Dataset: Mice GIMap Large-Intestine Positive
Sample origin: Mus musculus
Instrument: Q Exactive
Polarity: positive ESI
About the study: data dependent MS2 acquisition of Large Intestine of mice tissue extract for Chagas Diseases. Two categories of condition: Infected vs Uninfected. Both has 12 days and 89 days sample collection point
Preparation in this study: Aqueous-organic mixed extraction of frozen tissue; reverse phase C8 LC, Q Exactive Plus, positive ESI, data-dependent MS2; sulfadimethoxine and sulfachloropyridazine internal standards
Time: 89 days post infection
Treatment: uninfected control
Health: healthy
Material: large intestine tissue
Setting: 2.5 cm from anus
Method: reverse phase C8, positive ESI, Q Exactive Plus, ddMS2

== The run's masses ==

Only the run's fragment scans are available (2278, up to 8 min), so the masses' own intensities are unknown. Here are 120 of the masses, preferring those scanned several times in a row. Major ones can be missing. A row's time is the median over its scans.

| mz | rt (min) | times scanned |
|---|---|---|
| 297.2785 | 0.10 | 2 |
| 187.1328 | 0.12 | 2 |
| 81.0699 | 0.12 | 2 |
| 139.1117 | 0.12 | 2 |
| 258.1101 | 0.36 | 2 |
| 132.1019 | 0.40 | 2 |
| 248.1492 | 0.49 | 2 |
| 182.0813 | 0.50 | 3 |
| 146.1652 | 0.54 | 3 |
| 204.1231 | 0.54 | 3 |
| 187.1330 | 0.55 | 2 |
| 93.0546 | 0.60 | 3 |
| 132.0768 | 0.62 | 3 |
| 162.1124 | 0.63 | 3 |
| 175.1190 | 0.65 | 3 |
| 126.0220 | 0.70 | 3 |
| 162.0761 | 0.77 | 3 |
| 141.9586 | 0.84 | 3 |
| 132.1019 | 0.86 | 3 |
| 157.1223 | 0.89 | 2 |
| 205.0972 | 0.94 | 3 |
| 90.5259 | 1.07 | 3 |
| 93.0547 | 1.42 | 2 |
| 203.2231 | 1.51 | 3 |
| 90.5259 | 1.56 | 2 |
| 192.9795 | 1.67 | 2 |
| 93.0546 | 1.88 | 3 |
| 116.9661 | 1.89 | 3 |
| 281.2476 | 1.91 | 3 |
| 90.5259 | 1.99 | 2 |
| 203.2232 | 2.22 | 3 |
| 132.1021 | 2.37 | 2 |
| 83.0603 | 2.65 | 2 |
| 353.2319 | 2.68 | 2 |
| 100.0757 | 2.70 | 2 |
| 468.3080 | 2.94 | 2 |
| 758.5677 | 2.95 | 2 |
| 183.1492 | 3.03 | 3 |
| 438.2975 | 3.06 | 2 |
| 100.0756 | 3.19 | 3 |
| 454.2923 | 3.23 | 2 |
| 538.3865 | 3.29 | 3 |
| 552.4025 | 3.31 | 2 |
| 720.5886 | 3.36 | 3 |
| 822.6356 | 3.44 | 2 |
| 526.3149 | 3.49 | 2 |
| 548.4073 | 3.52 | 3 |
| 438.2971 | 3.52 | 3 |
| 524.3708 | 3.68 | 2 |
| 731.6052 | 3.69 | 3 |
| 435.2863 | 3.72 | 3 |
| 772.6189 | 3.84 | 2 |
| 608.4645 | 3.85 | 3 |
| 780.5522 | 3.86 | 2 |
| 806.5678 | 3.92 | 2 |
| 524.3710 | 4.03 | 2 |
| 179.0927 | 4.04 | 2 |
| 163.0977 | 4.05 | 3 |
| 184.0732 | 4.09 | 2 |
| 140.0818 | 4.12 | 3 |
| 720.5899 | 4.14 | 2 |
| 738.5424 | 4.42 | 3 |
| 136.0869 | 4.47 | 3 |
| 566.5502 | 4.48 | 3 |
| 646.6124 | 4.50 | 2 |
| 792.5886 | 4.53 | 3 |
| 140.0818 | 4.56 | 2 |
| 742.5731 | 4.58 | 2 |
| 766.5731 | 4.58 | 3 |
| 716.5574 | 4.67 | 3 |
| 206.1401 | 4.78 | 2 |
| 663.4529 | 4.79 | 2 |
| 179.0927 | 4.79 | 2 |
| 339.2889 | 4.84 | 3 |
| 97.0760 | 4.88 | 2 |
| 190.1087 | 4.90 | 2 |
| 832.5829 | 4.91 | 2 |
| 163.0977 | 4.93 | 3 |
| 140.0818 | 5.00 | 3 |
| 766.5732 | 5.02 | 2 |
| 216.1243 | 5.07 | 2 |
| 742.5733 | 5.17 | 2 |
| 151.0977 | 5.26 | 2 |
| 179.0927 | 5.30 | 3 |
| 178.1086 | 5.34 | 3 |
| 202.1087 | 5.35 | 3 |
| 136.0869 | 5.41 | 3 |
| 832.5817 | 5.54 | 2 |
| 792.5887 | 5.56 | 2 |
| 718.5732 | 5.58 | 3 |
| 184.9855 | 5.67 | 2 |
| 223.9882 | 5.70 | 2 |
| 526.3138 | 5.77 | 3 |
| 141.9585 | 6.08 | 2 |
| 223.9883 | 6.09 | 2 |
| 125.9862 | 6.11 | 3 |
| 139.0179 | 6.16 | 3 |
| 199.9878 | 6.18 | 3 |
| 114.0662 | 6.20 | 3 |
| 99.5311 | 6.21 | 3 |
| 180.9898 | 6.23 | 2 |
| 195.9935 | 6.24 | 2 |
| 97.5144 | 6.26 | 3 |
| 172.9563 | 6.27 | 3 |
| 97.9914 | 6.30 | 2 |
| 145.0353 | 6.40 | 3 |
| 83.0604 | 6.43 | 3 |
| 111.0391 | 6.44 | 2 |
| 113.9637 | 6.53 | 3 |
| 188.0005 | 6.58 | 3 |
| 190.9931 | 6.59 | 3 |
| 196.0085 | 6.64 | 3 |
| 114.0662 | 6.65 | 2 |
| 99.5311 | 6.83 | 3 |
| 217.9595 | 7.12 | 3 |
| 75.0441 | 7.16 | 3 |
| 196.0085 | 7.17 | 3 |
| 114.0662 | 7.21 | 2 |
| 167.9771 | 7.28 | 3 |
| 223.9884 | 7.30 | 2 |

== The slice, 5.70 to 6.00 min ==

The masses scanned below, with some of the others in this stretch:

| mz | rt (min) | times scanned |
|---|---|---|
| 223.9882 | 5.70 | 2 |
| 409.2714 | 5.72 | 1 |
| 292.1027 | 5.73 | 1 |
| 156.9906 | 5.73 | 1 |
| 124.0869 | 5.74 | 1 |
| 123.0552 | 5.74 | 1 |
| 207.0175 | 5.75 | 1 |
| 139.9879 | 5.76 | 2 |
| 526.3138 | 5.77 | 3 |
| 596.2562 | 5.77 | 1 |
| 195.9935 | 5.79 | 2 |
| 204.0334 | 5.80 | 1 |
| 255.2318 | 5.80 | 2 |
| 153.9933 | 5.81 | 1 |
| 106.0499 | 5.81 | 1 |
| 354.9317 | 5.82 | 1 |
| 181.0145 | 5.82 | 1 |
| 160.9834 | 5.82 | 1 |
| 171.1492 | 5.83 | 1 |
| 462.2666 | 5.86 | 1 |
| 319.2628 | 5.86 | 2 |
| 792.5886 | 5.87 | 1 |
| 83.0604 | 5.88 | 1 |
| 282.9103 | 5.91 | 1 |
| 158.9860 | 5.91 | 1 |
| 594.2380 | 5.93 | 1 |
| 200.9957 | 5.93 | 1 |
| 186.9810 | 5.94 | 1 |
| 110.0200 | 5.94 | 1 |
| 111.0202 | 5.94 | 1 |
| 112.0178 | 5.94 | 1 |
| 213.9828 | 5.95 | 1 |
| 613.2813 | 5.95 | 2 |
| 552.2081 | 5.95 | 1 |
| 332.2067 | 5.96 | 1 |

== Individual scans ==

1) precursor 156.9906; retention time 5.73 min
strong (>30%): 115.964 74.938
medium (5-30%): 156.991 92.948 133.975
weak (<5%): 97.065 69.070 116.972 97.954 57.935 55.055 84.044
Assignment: Likely inorganic or metal-containing ion.

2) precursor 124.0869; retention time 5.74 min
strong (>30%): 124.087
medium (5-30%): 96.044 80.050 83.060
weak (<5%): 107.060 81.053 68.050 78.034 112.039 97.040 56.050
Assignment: The ion is C6H10N3+.
Peaks:
124.087 = precursor
107.060 = C6H7N2+ (loss of NH3)
83.060 = C4H7N2+ (loss of C2H3N)
80.050 = C5H6N+ (loss of CH4N2)
78.034 = C5H4N+ (loss of CH6N2)
68.050 = C4H6N+ (loss of C2H4N2)
56.050 = C3H6N+ (loss of C3H4N2)

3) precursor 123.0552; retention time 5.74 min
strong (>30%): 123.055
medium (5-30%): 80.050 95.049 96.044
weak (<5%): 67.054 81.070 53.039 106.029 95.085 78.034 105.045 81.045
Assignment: [M+H]+ of C6H6N2O; a weak lead is Nicotinamide, NC(=O)c1cccnc1 or something close to it. Likely class: Pyridines and derivatives.
Peaks:
123.055 = precursor
106.029 = C6H4NO+ (loss of NH3)
96.044 = C5H6NO+ (loss of HCN)
80.050 = C5H6N+ (loss of HNCO)
67.054 = C5H7+ (loss of CN2O)
53.039 = C4H5+ (loss of C2H2N2O)
Candidates for C6H6N2O [M+H]+, with the chance of each:
Nicotinamide, NC(=O)c1cccnc1 (0.44)
not listed (0.56)

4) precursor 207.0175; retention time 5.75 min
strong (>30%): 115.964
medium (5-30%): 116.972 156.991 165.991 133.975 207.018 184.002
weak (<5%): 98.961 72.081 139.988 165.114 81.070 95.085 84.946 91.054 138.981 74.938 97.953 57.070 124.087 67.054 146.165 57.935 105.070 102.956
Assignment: Likely inorganic or metal-containing ion.

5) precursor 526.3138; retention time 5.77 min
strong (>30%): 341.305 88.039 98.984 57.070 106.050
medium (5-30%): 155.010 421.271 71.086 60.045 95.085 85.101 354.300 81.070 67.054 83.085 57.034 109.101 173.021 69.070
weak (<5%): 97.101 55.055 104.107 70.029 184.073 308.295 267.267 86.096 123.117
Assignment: Tentatively the lipid LPS 18:0 (C24H48NO9P, [M+H]+).
Peaks:
421.271 = C21H42O6P+
354.300 = C21H40NO3+
341.305 = C21H41O3+
173.021 = C3H10O6P+
155.010 = C3H8O5P+
109.101 = C8H13+
106.050 = C3H8NO3+
98.984 = H4O4P+
97.101 = C7H13+
95.085 = C7H11+
88.039 = C3H6NO2+
85.101 = C6H13+
83.085 = C6H11+
81.070 = C6H9+
71.086 = C5H11+
69.070 = C5H9+
67.054 = C5H7+
60.045 = C2H6NO+
57.070 = C4H9+
57.034 = C3H5O+
55.055 = C4H7+

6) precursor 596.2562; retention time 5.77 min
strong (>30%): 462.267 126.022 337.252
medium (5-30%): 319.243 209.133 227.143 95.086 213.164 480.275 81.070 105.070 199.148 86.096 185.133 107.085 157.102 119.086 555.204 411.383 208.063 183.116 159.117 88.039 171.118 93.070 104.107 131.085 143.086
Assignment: Tentative composition C26H46NO10S2+. Likely class: Steroids and steroid derivatives.
Peaks:
337.252 = C24H33O+
319.243 = C24H31+
227.143 = C16H19O+
213.164 = C16H21+
209.133 = C16H17+
208.063 = C7H14NO4S+
199.148 = C15H19+
185.133 = C14H17+
183.116 = C14H15+
171.118 = C13H15+
159.117 = C12H15+
157.102 = C12H13+
143.086 = C11H11+
131.085 = C10H11+
126.022 = C2H8NO3S+
119.086 = C9H11+
107.085 = C8H11+
105.070 = C8H9+
104.107 = C5H14NO+
95.086 = C7H11+
93.070 = C7H9+
88.039 = C3H6NO2+
86.096 = C5H12N+
81.070 = C6H9+

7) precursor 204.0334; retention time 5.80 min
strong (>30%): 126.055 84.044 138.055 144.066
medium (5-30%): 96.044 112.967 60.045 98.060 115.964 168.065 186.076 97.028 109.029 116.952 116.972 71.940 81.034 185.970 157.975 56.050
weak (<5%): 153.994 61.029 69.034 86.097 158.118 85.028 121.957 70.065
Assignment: Fragments with one fitting formula: 144.066 C6H10NO3+, 138.055 C7H8NO2+, 126.055 C6H8NO2+, 109.029 C6H5O2+, 98.060 C5H8NO+, 97.028 C5H5O2+, 96.044 C5H6NO+, 84.044 C4H6NO+, 81.034 C5H5O+, 60.045 C2H6NO+, 56.050 C3H6N+.

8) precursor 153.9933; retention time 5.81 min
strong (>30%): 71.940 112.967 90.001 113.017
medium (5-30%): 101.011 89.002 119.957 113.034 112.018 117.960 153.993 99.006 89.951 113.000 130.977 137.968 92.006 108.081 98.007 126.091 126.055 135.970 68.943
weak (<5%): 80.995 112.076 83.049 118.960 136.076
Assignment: Likely inorganic or metal-containing ion. A better scan would help confirm this.

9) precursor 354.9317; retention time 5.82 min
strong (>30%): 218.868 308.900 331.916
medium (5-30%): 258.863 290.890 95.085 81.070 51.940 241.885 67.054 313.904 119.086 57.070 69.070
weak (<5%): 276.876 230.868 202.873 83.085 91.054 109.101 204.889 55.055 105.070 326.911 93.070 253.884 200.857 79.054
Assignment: Likely inorganic or metal-containing ion.

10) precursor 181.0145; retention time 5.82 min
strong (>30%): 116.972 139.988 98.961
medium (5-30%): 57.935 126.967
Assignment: Likely inorganic or metal-containing ion.

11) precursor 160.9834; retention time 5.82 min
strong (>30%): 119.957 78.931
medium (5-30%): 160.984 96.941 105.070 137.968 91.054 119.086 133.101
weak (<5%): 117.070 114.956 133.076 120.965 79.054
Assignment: Likely inorganic or metal-containing ion.

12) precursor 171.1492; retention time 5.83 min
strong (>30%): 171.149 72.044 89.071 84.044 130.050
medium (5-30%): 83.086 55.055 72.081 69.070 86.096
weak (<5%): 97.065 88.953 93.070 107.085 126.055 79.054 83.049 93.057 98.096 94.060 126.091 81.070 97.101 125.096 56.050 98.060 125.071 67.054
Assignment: Tentative composition C9H19N2O+.
Peaks:
171.149 = precursor
89.071 = C3H9N2O+ (loss of C6H10)
86.096 = C5H12N+ (loss of C4H7NO)
84.044 = C4H6NO+ (loss of C5H13N)
83.086 = C6H11+ (loss of C3H8N2O)
72.081 = C4H10N+ (loss of C5H9NO)
72.044 = C3H6NO+ (loss of C6H13N)
69.070 = C5H9+
55.055 = C4H7+

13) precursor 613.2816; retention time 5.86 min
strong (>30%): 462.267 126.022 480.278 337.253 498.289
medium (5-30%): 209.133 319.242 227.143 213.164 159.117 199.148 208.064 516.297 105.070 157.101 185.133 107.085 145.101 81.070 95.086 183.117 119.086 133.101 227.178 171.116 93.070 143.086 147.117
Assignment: The ion is C26H49N2O10S2+. Likely class: Steroids and steroid derivatives.
Peaks:
516.297 = C26H46NO7S+ (loss of H3NO3S)
227.143 = C16H19O+
213.164 = C16H21+
208.064 = C7H14NO4S+
199.148 = C15H19+
185.133 = C14H17+
183.117 = C14H15+
171.116 = C13H15+
159.117 = C12H15+
157.101 = C12H13+
147.117 = C11H15+
145.101 = C11H13+
143.086 = C11H11+
133.101 = C10H13+
126.022 = C2H8NO3S+
119.086 = C9H11+
107.085 = C8H11+
105.070 = C8H9+
95.086 = C7H11+
93.070 = C7H9+
81.070 = C6H9+

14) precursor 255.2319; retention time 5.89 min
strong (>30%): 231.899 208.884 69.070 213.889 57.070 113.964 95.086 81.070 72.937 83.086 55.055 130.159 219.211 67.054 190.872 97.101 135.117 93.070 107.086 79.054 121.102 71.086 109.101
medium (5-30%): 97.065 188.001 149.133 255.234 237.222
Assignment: The ion is C16H31O2+.
Peaks:
255.234 = precursor
219.211 = C16H27+ (loss of 2 H2O)
135.117 = C10H15+
121.102 = C9H13+
109.101 = C8H13+
107.086 = C8H11+
97.101 = C7H13+
97.065 = C6H9O+
95.086 = C7H11+
93.070 = C7H9+
83.086 = C6H11+
81.070 = C6H9+
79.054 = C6H7+
71.086 = C5H11+
69.070 = C5H9+
67.054 = C5H7+
57.070 = C4H9+
55.055 = C4H7+

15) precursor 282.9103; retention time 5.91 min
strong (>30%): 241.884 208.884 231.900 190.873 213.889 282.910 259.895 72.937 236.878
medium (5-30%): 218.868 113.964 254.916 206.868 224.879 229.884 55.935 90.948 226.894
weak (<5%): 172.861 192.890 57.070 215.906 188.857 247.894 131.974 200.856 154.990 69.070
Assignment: Likely inorganic or metal-containing ion.

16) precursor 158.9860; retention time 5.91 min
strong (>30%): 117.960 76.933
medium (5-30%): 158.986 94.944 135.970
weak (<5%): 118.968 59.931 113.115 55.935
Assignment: Likely inorganic or metal-containing ion.

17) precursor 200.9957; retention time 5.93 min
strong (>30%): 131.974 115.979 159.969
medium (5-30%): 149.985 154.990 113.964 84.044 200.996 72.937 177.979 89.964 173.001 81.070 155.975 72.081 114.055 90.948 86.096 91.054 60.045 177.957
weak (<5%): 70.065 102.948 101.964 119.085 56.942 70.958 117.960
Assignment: Likely inorganic or metal-containing ion.

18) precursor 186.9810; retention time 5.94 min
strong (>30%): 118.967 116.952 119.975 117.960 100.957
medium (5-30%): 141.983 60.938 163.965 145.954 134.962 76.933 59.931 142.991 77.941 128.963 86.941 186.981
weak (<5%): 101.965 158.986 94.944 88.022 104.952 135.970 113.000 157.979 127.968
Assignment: Likely inorganic or metal-containing ion.

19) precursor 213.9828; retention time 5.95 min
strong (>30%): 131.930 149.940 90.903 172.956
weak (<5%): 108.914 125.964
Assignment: Likely inorganic or metal-containing ion.

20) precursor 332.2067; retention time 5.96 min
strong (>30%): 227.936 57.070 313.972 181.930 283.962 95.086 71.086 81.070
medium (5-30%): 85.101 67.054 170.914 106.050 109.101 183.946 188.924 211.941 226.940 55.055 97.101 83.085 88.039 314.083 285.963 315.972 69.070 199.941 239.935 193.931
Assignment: Fragments with one fitting formula: 109.101 C8H13+, 106.050 C3H8NO3+, 97.101 C7H13+, 95.086 C7H11+, 88.039 C3H6NO2+, 85.101 C6H13+, 83.085 C6H11+, 81.070 C6H9+, 71.086 C5H11+, 69.070 C5H9+, 67.054 C5H7+, 57.070 C4H9+, 55.055 C4H7+.

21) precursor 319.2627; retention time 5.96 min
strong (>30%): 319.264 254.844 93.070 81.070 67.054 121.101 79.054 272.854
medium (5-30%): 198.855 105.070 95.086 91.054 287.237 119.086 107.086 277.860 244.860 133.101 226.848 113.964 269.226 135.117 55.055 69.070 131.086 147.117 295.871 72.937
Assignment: The ion is C21H35O2+.
Peaks:
319.264 = precursor
287.237 = C20H31O+ (loss of CH4O)
269.226 = C20H29+
147.117 = C11H15+
135.117 = C10H15+
133.101 = C10H13+
131.086 = C10H11+
121.101 = C9H13+
119.086 = C9H11+
107.086 = C8H11+
105.070 = C8H9+
95.086 = C7H11+
93.070 = C7H9+
91.054 = C7H7+
81.070 = C6H9+
79.054 = C6H7+
69.070 = C5H9+
67.054 = C5H7+
55.055 = C4H7+

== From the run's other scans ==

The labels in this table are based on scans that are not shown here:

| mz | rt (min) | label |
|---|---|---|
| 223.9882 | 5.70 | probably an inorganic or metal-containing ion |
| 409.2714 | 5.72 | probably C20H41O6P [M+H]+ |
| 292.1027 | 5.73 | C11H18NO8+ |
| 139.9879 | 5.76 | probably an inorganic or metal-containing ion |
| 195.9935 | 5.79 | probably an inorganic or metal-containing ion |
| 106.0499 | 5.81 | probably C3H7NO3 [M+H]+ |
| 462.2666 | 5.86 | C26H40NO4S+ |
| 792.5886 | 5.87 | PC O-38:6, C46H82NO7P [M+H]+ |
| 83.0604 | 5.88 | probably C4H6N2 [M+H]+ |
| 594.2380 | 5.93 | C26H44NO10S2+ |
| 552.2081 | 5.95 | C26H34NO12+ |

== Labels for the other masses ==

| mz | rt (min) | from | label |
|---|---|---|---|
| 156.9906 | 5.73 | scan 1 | probably an inorganic or metal-containing ion |
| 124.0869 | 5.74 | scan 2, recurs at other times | C6H10N3+ (perhaps background, or a peak's tail) |
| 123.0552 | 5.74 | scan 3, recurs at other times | tentatively Nicotinamide or an isomer, C6H6N2O [M+H]+ (perhaps background, or a peak's tail) |
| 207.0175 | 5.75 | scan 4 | probably an inorganic or metal-containing ion |
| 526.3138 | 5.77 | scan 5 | tentatively LPS 18:0, C24H48NO9P [M+H]+ |
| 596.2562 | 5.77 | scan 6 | tentatively C26H46NO10S2+ |
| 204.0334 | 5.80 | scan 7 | no label |
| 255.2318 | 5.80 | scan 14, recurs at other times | C16H31O2+ (perhaps background, or a peak's tail) |
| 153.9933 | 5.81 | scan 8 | probably an inorganic or metal-containing ion |
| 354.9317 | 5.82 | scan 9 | probably an inorganic or metal-containing ion |
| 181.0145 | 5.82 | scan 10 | probably an inorganic or metal-containing ion |
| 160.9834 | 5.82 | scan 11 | probably an inorganic or metal-containing ion |
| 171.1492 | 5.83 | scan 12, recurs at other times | tentatively C9H19N2O+ (perhaps background, or a peak's tail) |
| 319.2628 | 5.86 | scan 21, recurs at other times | C21H35O2+ (perhaps background, or a peak's tail) |
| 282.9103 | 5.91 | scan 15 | probably an inorganic or metal-containing ion |
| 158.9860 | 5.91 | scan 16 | probably an inorganic or metal-containing ion |
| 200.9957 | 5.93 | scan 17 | probably an inorganic or metal-containing ion |
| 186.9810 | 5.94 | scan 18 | probably an inorganic or metal-containing ion |
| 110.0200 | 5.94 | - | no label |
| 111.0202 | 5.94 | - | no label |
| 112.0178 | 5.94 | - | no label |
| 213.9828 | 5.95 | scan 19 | probably an inorganic or metal-containing ion |
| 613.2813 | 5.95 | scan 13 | C26H49N2O10S2+ |
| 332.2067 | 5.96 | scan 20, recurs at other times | no label (perhaps background, or a peak's tail) |